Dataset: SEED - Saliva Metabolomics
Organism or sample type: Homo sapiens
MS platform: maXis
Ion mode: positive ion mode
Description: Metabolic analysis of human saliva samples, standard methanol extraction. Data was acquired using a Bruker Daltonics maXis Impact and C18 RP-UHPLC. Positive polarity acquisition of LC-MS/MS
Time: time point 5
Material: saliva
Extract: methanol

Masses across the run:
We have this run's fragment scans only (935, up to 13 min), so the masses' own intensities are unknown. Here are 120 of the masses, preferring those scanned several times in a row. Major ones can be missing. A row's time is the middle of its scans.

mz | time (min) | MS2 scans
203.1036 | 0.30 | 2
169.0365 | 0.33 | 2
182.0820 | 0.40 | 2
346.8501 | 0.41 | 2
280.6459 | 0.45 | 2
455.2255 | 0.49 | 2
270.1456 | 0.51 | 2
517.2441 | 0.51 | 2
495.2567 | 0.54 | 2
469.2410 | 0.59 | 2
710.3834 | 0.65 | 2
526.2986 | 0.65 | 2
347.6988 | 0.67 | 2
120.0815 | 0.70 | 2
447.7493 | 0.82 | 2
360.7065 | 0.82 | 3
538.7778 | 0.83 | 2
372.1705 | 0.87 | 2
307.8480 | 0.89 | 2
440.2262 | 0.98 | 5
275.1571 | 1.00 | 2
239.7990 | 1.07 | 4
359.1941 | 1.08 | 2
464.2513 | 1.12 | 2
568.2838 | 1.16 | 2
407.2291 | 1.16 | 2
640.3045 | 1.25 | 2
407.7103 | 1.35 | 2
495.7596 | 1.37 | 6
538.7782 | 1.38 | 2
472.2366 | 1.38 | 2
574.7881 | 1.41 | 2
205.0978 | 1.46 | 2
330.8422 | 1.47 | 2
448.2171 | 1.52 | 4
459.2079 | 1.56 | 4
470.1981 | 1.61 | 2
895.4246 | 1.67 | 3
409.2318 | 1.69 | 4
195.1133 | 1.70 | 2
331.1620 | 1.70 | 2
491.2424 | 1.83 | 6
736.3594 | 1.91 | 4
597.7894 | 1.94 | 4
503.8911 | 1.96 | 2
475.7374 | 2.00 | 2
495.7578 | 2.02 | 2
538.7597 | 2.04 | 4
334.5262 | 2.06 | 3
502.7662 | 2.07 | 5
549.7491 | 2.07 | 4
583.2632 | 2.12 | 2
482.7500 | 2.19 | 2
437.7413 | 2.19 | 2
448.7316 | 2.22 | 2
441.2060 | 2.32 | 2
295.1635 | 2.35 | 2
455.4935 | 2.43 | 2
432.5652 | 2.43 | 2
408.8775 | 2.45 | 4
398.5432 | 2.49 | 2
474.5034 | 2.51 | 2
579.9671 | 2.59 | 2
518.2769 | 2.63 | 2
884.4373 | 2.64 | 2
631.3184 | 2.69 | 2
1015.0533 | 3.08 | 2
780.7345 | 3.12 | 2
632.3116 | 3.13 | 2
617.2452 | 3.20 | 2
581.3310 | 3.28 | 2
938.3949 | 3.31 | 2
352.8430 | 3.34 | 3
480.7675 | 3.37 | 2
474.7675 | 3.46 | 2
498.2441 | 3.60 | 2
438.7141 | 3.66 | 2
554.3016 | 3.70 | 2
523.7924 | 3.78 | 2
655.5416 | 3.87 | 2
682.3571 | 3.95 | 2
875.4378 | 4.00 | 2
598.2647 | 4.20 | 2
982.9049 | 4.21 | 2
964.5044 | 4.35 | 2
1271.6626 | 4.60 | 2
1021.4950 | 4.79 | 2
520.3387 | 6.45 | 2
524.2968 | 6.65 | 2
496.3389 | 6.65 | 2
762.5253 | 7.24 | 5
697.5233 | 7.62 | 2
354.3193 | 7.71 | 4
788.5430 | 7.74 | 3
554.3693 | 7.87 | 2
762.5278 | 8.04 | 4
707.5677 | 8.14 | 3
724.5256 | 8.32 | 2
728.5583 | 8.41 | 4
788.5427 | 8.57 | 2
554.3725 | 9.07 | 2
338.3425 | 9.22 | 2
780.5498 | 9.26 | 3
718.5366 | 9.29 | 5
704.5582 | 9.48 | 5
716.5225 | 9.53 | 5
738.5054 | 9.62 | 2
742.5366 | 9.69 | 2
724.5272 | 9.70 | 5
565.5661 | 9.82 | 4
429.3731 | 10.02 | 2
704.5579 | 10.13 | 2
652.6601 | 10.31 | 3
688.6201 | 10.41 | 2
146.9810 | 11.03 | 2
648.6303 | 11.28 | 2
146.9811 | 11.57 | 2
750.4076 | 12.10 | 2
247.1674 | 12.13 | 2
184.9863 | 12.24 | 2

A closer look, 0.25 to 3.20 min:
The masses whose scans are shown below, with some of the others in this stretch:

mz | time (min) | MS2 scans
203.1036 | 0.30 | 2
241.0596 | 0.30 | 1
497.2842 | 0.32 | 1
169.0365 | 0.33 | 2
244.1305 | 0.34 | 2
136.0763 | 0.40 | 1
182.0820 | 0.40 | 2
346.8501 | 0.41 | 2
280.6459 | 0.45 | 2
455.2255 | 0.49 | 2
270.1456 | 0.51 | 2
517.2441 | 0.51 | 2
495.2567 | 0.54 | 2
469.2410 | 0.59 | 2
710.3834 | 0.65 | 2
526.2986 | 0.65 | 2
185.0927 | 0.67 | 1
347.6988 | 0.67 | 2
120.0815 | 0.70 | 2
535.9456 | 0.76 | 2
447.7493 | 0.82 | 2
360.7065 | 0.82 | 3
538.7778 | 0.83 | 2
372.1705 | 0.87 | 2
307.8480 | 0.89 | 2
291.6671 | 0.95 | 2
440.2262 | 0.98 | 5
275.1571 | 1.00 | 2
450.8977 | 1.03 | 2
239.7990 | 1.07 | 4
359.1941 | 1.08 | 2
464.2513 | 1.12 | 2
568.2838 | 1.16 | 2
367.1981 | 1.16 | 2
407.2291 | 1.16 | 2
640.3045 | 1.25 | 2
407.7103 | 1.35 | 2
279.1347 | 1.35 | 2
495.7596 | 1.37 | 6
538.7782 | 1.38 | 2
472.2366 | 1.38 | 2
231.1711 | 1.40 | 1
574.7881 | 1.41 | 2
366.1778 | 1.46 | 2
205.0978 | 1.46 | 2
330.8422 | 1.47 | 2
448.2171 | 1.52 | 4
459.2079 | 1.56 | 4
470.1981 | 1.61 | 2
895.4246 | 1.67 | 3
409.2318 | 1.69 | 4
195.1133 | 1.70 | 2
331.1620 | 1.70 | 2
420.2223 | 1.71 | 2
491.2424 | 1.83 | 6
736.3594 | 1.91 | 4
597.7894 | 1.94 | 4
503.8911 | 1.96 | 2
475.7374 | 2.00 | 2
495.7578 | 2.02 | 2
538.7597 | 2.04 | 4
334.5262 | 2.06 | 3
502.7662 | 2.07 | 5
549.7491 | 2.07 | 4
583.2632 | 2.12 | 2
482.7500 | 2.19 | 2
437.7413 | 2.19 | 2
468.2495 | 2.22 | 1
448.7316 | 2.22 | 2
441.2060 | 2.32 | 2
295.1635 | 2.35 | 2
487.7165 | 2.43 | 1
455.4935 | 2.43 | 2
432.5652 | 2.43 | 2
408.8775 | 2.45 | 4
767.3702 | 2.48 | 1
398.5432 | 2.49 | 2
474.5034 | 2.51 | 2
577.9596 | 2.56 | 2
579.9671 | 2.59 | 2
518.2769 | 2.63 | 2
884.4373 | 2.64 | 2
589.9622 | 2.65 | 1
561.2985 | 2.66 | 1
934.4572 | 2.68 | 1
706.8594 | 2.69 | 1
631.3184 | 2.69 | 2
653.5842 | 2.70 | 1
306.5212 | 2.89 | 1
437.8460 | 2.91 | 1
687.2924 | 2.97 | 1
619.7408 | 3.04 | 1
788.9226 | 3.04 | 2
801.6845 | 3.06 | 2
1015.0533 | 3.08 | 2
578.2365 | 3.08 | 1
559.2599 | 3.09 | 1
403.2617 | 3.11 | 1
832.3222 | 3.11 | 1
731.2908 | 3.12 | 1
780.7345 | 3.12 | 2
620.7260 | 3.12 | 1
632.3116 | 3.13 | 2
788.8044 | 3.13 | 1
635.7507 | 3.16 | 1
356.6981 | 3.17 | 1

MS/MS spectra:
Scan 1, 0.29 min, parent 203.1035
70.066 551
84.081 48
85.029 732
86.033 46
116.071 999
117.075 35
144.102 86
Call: Likely Ser-Pro, NC(CO)C(=O)N1CCCC1C(=O)O or a close isomer (C8H14N2O4, [M+H]+). Likely class: Carboxylic acids and derivatives.
Peaks:
- 144.102 C7H14NO2+
- 116.071 C5H10NO2+
- 85.029 C4H5O2+
- 84.081 C5H10N+
- 70.066 C4H8N+

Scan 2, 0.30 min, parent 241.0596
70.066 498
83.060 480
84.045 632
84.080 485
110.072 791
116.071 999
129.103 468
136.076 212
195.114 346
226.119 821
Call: Appears at about the same time as scan 1, and together they fit one molecule, C8H14N2O4, as [M+H]+ there and [M+K]+ here. Without that clue: Fragments with one fitting formula: 116.071 C5H10NO2+, 84.080 C5H10N+, 84.045 C4H6NO+, 70.066 C4H8N+. Possible markers: 84.080 (lysine or pipecolate immonium), 84.045 (glutamate or glutamine fragment), 70.066 (proline immonium).

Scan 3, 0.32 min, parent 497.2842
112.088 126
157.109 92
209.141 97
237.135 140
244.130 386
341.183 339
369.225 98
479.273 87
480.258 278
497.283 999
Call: Likely formula C21H36N8O6 ([M+H]+, ion C21H37N8O6+). Likely class: Polypeptides.
Peaks:
- 497.283 C21H37N8O6+ precursor
- 480.258 C21H34N7O6+
- 479.273 C21H35N8O5+
- 341.183 C15H25N4O5+
- 157.109 C6H13N4O+
- 112.088 C5H10N3+
Ranked candidates for C21H36N8O6 [M+H]+:
- N=C(N)NCCCC(N)C(=O)N1CCCC1C(=O)N1CCCC1C(=O)NC(CCC(N)=O)C(=O)O (in silico): 0.11
- something else: 0.89

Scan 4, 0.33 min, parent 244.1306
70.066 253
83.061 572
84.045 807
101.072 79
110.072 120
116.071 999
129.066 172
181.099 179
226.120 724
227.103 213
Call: Composition C10H18N3O4+; not identified further. Likely class: Carboxylic acids and derivatives.
Peaks:
- 227.103 C10H15N2O4+
- 226.120 C10H16N3O3+
- 181.099 C9H13N2O2+
- 129.066 C5H9N2O2+
- 116.071 C5H10NO2+
- 110.072 C5H8N3+
- 101.072 C4H9N2O+
- 84.045 C4H6NO+
- 83.061 C4H7N2+
- 70.066 C4H8N+

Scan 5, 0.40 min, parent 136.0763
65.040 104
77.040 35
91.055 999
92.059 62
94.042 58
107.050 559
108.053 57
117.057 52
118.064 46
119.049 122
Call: Composition C8H10NO+; not identified further. May be an in-source fragment.
Peaks:
- 119.049 C8H7O+
- 118.064 C8H8N+
- 107.050 C7H7O+
- 91.055 C7H7+
- 65.040 C5H5+

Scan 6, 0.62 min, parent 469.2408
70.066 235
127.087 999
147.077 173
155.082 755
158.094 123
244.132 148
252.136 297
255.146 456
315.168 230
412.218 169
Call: Likely formula C20H32N6O7 ([M+H]+, ion C20H33N6O7+). Likely class: Polypeptides.
Peaks:
- 412.218 C18H30N5O6+
- 315.168 C13H23N4O5+
- 252.136 C12H18N3O3+
- 155.082 C7H11N2O2+
- 147.077 C5H11N2O3+
- 127.087 C6H11N2O+
- 70.066 C4H8N+
Ranked candidates for C20H32N6O7 [M+H]+:
- CC(NC(=O)C1CCCN1C(=O)C1CCCN1C(=O)CN)C(=O)NC(CCC(N)=O)C(=O)O (in silico): 0.21
- something else: 0.79

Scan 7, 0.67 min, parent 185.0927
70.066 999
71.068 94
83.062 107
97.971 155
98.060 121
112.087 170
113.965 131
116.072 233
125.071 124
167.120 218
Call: Likely formula C8H12N2O3 ([M+H]+, ion C8H13N2O3+).
Peaks:
- 125.071 C6H9N2O+
- 116.072 C5H10NO2+
- 98.060 C5H8NO+
- 83.062 C4H7N2+
- 70.066 C4H8N+
Ranked candidates for C8H12N2O3 [M+H]+:
- C=NCC(=O)N1CCCC1C(=O)O (in silico): 0.13
- C=C(N)C(=O)N1CCCC1C(=O)O (in silico): 0.04
- something else: 0.83

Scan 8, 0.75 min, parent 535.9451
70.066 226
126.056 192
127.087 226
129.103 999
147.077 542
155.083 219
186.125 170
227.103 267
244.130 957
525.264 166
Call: Fragments with one fitting formula: 70.066 C4H8N+. Possible markers: 70.066 (proline immonium).

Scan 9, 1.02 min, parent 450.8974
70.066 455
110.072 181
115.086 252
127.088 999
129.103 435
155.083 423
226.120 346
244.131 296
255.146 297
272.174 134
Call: Fragments with one fitting formula: 115.086 C5H11N2O+, 70.066 C4H8N+. Possible markers: 70.066 (proline immonium).

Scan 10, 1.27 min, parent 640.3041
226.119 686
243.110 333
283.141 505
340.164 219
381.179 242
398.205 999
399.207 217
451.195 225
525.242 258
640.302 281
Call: Ranked ion formulas (unconfirmed): C30H46N3O12+ 0.13.

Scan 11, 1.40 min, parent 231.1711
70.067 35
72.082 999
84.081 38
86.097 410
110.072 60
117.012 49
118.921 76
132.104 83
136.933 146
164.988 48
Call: Likely formula C11H22N2O3 ([M+H]+, ion C11H23N2O3+). Likely class: Carboxylic acids and derivatives.
Peaks:
- 132.104 C6H14NO2+
- 86.097 C5H12N+
- 72.082 C4H10N+

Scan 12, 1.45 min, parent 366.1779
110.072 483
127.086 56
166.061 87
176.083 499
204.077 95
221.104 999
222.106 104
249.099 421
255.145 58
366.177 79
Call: Composition C16H24N5O5+; not identified further. Likely class: Polypeptides.
Peaks:
- 366.177 C16H24N5O5+ precursor
- 255.145 C11H19N4O3+
- 249.099 C11H13N4O3+
- 221.104 C10H13N4O2+
- 204.077 C10H10N3O2+
- 176.083 C9H10N3O+
- 166.061 C7H8N3O2+
- 127.086 C6H11N2O+
- 110.072 C5H8N3+
Ranked candidates:
- CC(C)C(NC(=O)C(Cc1cnc[nH]1)NC(=O)C(N)CCC(=O)O)C(=O)O as [M+H-H2O]+: 0.14
- CC(C)C(NC(=O)C(Cc1cnc[nH]1)NC(=O)C1CCC(=O)N1)C(=O)O as [M+H]+ (in silico): 0.12
- something else: 0.74

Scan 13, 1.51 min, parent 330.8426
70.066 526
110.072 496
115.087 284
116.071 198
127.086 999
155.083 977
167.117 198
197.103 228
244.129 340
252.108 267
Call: Fragments with one fitting formula: 116.071 C5H10NO2+, 115.087 C5H11N2O+, 70.066 C4H8N+. Possible markers: 70.066 (proline immonium).

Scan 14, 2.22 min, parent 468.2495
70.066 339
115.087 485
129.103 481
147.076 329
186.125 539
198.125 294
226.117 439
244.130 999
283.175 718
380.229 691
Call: Fragments with one fitting formula: 115.087 C5H11N2O+, 70.066 C4H8N+. Possible markers: 70.066 (proline immonium).

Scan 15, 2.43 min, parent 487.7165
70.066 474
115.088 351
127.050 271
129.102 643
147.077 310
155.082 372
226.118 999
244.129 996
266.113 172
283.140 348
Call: Fragments with one fitting formula: 115.088 C5H11N2O+, 70.066 C4H8N+. Possible markers: 70.066 (proline immonium).

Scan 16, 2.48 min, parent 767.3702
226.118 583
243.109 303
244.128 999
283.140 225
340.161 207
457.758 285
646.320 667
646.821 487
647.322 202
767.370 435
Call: Not annotated.

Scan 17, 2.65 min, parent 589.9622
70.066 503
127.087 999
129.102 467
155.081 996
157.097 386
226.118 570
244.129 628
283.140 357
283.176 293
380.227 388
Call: Fragments with one fitting formula: 70.066 C4H8N+. Possible markers: 70.066 (proline immonium).

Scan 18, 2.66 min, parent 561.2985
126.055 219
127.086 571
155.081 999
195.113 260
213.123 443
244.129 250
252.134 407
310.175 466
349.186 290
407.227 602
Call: Likely formula C27H40N6O7 ([M+H]+, ion C27H41N6O7+). Likely class: Polypeptides. This scan alone may not settle the call.
Peaks:
- 213.123 C10H17N2O3+
- 195.113 C10H15N2O2+
- 155.081 C7H11N2O2+
- 127.086 C6H11N2O+
- 126.055 C6H8NO2+

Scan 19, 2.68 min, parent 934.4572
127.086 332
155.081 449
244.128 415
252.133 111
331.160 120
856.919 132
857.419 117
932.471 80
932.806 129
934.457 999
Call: Unassigned.

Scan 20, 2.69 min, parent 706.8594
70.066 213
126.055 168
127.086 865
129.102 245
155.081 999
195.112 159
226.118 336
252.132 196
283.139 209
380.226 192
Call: Fragments with one fitting formula: 70.066 C4H8N+. Possible markers: 70.066 (proline immonium).

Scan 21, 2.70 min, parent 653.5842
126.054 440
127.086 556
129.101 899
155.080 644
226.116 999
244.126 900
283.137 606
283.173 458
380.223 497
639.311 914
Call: No confident match or formula.

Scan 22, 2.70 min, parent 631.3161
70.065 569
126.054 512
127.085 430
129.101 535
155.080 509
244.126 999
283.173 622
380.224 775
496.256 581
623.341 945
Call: Fragments with one fitting formula: 70.065 C4H8N+. Possible markers: 70.065 (proline immonium).

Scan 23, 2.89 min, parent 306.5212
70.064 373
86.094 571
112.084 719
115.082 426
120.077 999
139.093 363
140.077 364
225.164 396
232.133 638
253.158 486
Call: Fragments with one fitting formula: 70.064 C4H8N+. Possible markers: 70.064 (proline immonium).

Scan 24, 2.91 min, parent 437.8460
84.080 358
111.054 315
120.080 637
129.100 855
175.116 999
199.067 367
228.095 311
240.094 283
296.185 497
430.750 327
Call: Fragments with one fitting formula: 84.080 C5H10N+. Possible markers: 84.080 (lysine or pipecolate immonium).

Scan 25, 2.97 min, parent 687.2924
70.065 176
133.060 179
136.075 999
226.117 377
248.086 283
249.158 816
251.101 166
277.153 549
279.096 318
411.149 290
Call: Likely formula C32H42N6O11 ([M+H]+, ion C32H43N6O11+). This scan alone may not settle the call.
Peaks:
- 136.075 C8H10NO+
- 70.065 C4H8N+

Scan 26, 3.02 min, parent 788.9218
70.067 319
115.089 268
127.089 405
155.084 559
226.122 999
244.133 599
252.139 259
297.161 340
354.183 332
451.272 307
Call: Fragments with one fitting formula: 127.089 C6H11N2O+, 70.067 C4H8N+. Possible markers: 70.067 (proline immonium).

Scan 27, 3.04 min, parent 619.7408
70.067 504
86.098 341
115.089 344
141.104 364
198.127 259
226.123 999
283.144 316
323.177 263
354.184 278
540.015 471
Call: Fragments with one fitting formula: 141.104 C7H13N2O+, 115.089 C5H11N2O+, 86.098 C5H12N+, 70.067 C4H8N+. Possible markers: 86.098 (leucine or isoleucine immonium), 70.067 (proline immonium).

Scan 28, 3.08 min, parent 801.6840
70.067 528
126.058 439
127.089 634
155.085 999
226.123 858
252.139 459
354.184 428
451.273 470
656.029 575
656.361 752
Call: No confident match or formula.

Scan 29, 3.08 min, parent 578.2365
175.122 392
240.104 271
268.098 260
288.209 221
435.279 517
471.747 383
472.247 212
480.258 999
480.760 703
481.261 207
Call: Precursor loses H3PO4 to 480.258.

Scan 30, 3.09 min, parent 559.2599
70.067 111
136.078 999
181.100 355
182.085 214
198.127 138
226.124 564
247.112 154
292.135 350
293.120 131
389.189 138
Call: Formula C33H35FN2O5 ([M+H]+), rings plus double bonds: 17. No structure assigned.
Peaks:
- 198.127 C14H16N+
- 136.078 C5H11FNO2+
- 70.067 C4H8N+

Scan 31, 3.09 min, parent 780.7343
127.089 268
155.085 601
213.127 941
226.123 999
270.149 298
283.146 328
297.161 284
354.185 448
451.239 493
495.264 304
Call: No annotation.

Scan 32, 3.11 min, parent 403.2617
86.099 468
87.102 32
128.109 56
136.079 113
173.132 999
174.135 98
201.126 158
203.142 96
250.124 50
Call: Fragments with one fitting formula: 86.099 C5H12N+. Possible markers: 86.099 (leucine or isoleucine immonium). Ranked ion formulas (unconfirmed): C20H39N2O4S+ 0.13.

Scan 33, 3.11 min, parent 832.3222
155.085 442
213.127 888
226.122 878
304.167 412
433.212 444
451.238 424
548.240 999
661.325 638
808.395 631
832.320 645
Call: No annotation.

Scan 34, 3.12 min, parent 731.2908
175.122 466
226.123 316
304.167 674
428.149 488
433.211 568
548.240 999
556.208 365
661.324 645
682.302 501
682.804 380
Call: No confident match or formula.

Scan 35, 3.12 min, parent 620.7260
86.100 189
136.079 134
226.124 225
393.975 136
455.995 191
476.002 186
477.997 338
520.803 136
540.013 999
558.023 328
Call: Reads as inorganic or metal-containing ion. This scan alone may not settle the call.

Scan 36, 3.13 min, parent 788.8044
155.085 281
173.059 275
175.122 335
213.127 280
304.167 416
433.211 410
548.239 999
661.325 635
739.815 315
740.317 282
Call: No annotation.

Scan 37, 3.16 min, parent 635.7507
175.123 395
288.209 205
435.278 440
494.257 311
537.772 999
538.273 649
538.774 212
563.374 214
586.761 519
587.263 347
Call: Precursor loses H3PO4 to 537.772.

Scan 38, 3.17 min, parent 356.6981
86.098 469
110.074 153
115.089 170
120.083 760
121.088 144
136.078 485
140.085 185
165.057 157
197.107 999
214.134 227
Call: Fragments with one fitting formula: 86.098 C5H12N+. Possible markers: 86.098 (leucine or isoleucine immonium).

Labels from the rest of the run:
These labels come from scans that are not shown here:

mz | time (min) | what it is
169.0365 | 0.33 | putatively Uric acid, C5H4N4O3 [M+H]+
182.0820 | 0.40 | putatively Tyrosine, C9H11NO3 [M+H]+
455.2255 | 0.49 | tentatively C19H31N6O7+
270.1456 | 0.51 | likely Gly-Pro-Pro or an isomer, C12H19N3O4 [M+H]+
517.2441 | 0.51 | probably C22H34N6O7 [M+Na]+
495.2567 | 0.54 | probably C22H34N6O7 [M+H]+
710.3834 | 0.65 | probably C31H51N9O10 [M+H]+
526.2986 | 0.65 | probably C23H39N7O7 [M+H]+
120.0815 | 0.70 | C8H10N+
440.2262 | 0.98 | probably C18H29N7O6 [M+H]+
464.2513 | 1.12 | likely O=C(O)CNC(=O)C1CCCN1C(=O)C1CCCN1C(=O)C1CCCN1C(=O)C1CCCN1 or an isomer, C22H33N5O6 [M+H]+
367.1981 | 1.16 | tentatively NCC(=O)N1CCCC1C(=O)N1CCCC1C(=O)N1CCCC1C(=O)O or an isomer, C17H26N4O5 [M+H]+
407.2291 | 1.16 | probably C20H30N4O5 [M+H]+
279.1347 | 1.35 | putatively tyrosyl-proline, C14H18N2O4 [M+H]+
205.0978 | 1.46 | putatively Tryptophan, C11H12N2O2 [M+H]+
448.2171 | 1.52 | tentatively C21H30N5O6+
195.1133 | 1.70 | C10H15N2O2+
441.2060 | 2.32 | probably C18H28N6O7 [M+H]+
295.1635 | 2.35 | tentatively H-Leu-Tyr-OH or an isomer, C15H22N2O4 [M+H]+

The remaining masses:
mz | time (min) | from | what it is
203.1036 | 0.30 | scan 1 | likely Ser-Pro or an isomer, C8H14N2O4 [M+H]+
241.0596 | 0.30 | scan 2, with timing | probably [M+K]+ of the molecule that gives 203.1036 (likely Ser-Pro or an isomer)
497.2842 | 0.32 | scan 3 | probably C21H36N8O6 [M+H]+
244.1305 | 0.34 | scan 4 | C10H18N3O4+
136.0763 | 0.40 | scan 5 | C8H10NO+
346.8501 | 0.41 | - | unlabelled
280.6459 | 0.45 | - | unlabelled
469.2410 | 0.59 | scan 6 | probably C20H32N6O7 [M+H]+
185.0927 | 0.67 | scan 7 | probably C8H12N2O3 [M+H]+
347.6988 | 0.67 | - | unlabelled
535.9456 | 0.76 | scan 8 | unlabelled
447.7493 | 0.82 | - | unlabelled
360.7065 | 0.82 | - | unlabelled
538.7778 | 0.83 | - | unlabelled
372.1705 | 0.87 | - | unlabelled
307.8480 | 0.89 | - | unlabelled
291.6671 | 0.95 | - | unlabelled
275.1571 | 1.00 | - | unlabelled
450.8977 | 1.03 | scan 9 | unlabelled
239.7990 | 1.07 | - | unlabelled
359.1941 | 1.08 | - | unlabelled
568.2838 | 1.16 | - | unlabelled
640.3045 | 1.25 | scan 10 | unlabelled
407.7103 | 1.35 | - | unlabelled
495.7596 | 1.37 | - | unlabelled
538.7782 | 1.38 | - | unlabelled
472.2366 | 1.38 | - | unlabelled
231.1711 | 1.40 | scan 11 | probably C11H22N2O3 [M+H]+
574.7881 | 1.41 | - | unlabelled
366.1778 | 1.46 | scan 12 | C16H24N5O5+
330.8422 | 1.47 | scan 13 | unlabelled
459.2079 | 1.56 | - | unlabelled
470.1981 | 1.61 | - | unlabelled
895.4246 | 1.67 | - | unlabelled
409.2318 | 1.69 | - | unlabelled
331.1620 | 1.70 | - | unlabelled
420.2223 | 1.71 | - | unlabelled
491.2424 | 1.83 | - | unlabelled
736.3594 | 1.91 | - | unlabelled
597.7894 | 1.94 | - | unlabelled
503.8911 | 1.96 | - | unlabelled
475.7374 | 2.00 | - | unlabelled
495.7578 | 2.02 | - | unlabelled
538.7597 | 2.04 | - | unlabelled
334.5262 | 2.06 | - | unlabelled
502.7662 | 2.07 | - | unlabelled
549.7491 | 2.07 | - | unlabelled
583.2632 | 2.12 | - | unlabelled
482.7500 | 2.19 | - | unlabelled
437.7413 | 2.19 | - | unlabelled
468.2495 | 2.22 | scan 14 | unlabelled
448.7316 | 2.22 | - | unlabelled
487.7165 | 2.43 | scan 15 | unlabelled
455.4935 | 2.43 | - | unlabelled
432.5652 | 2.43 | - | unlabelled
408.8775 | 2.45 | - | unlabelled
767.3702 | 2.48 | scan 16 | unlabelled
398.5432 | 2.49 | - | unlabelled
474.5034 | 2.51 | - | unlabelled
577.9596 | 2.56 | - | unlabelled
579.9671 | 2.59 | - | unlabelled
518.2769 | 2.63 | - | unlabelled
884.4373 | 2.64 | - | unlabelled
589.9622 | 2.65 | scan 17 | unlabelled
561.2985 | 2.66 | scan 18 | probably C27H40N6O7 [M+H]+
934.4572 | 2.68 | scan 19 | unlabelled
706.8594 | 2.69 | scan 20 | unlabelled
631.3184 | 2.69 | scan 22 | unlabelled
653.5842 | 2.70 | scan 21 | unlabelled
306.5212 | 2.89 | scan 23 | unlabelled
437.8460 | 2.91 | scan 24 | unlabelled
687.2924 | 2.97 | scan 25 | probably C32H42N6O11 [M+H]+
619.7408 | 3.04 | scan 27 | unlabelled
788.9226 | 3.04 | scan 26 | unlabelled
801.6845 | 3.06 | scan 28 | unlabelled
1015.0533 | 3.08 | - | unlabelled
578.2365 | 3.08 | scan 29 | unlabelled
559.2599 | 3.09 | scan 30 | probably C33H35FN2O5 [M+H]+
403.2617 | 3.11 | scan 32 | unlabelled
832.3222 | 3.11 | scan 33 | unlabelled
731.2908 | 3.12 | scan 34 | unlabelled
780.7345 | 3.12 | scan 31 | unlabelled
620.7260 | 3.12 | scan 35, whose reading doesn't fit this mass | unlabelled
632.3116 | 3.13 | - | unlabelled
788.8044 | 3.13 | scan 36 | unlabelled
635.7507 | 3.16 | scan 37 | unlabelled
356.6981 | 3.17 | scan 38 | unlabelled

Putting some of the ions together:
- At 0.30 min, 2 masses probably come from one molecule, likely Ser-Pro or an isomer (C8H14N2O4): 203.1036 [M+H]+ and 241.0596 [M+K]+.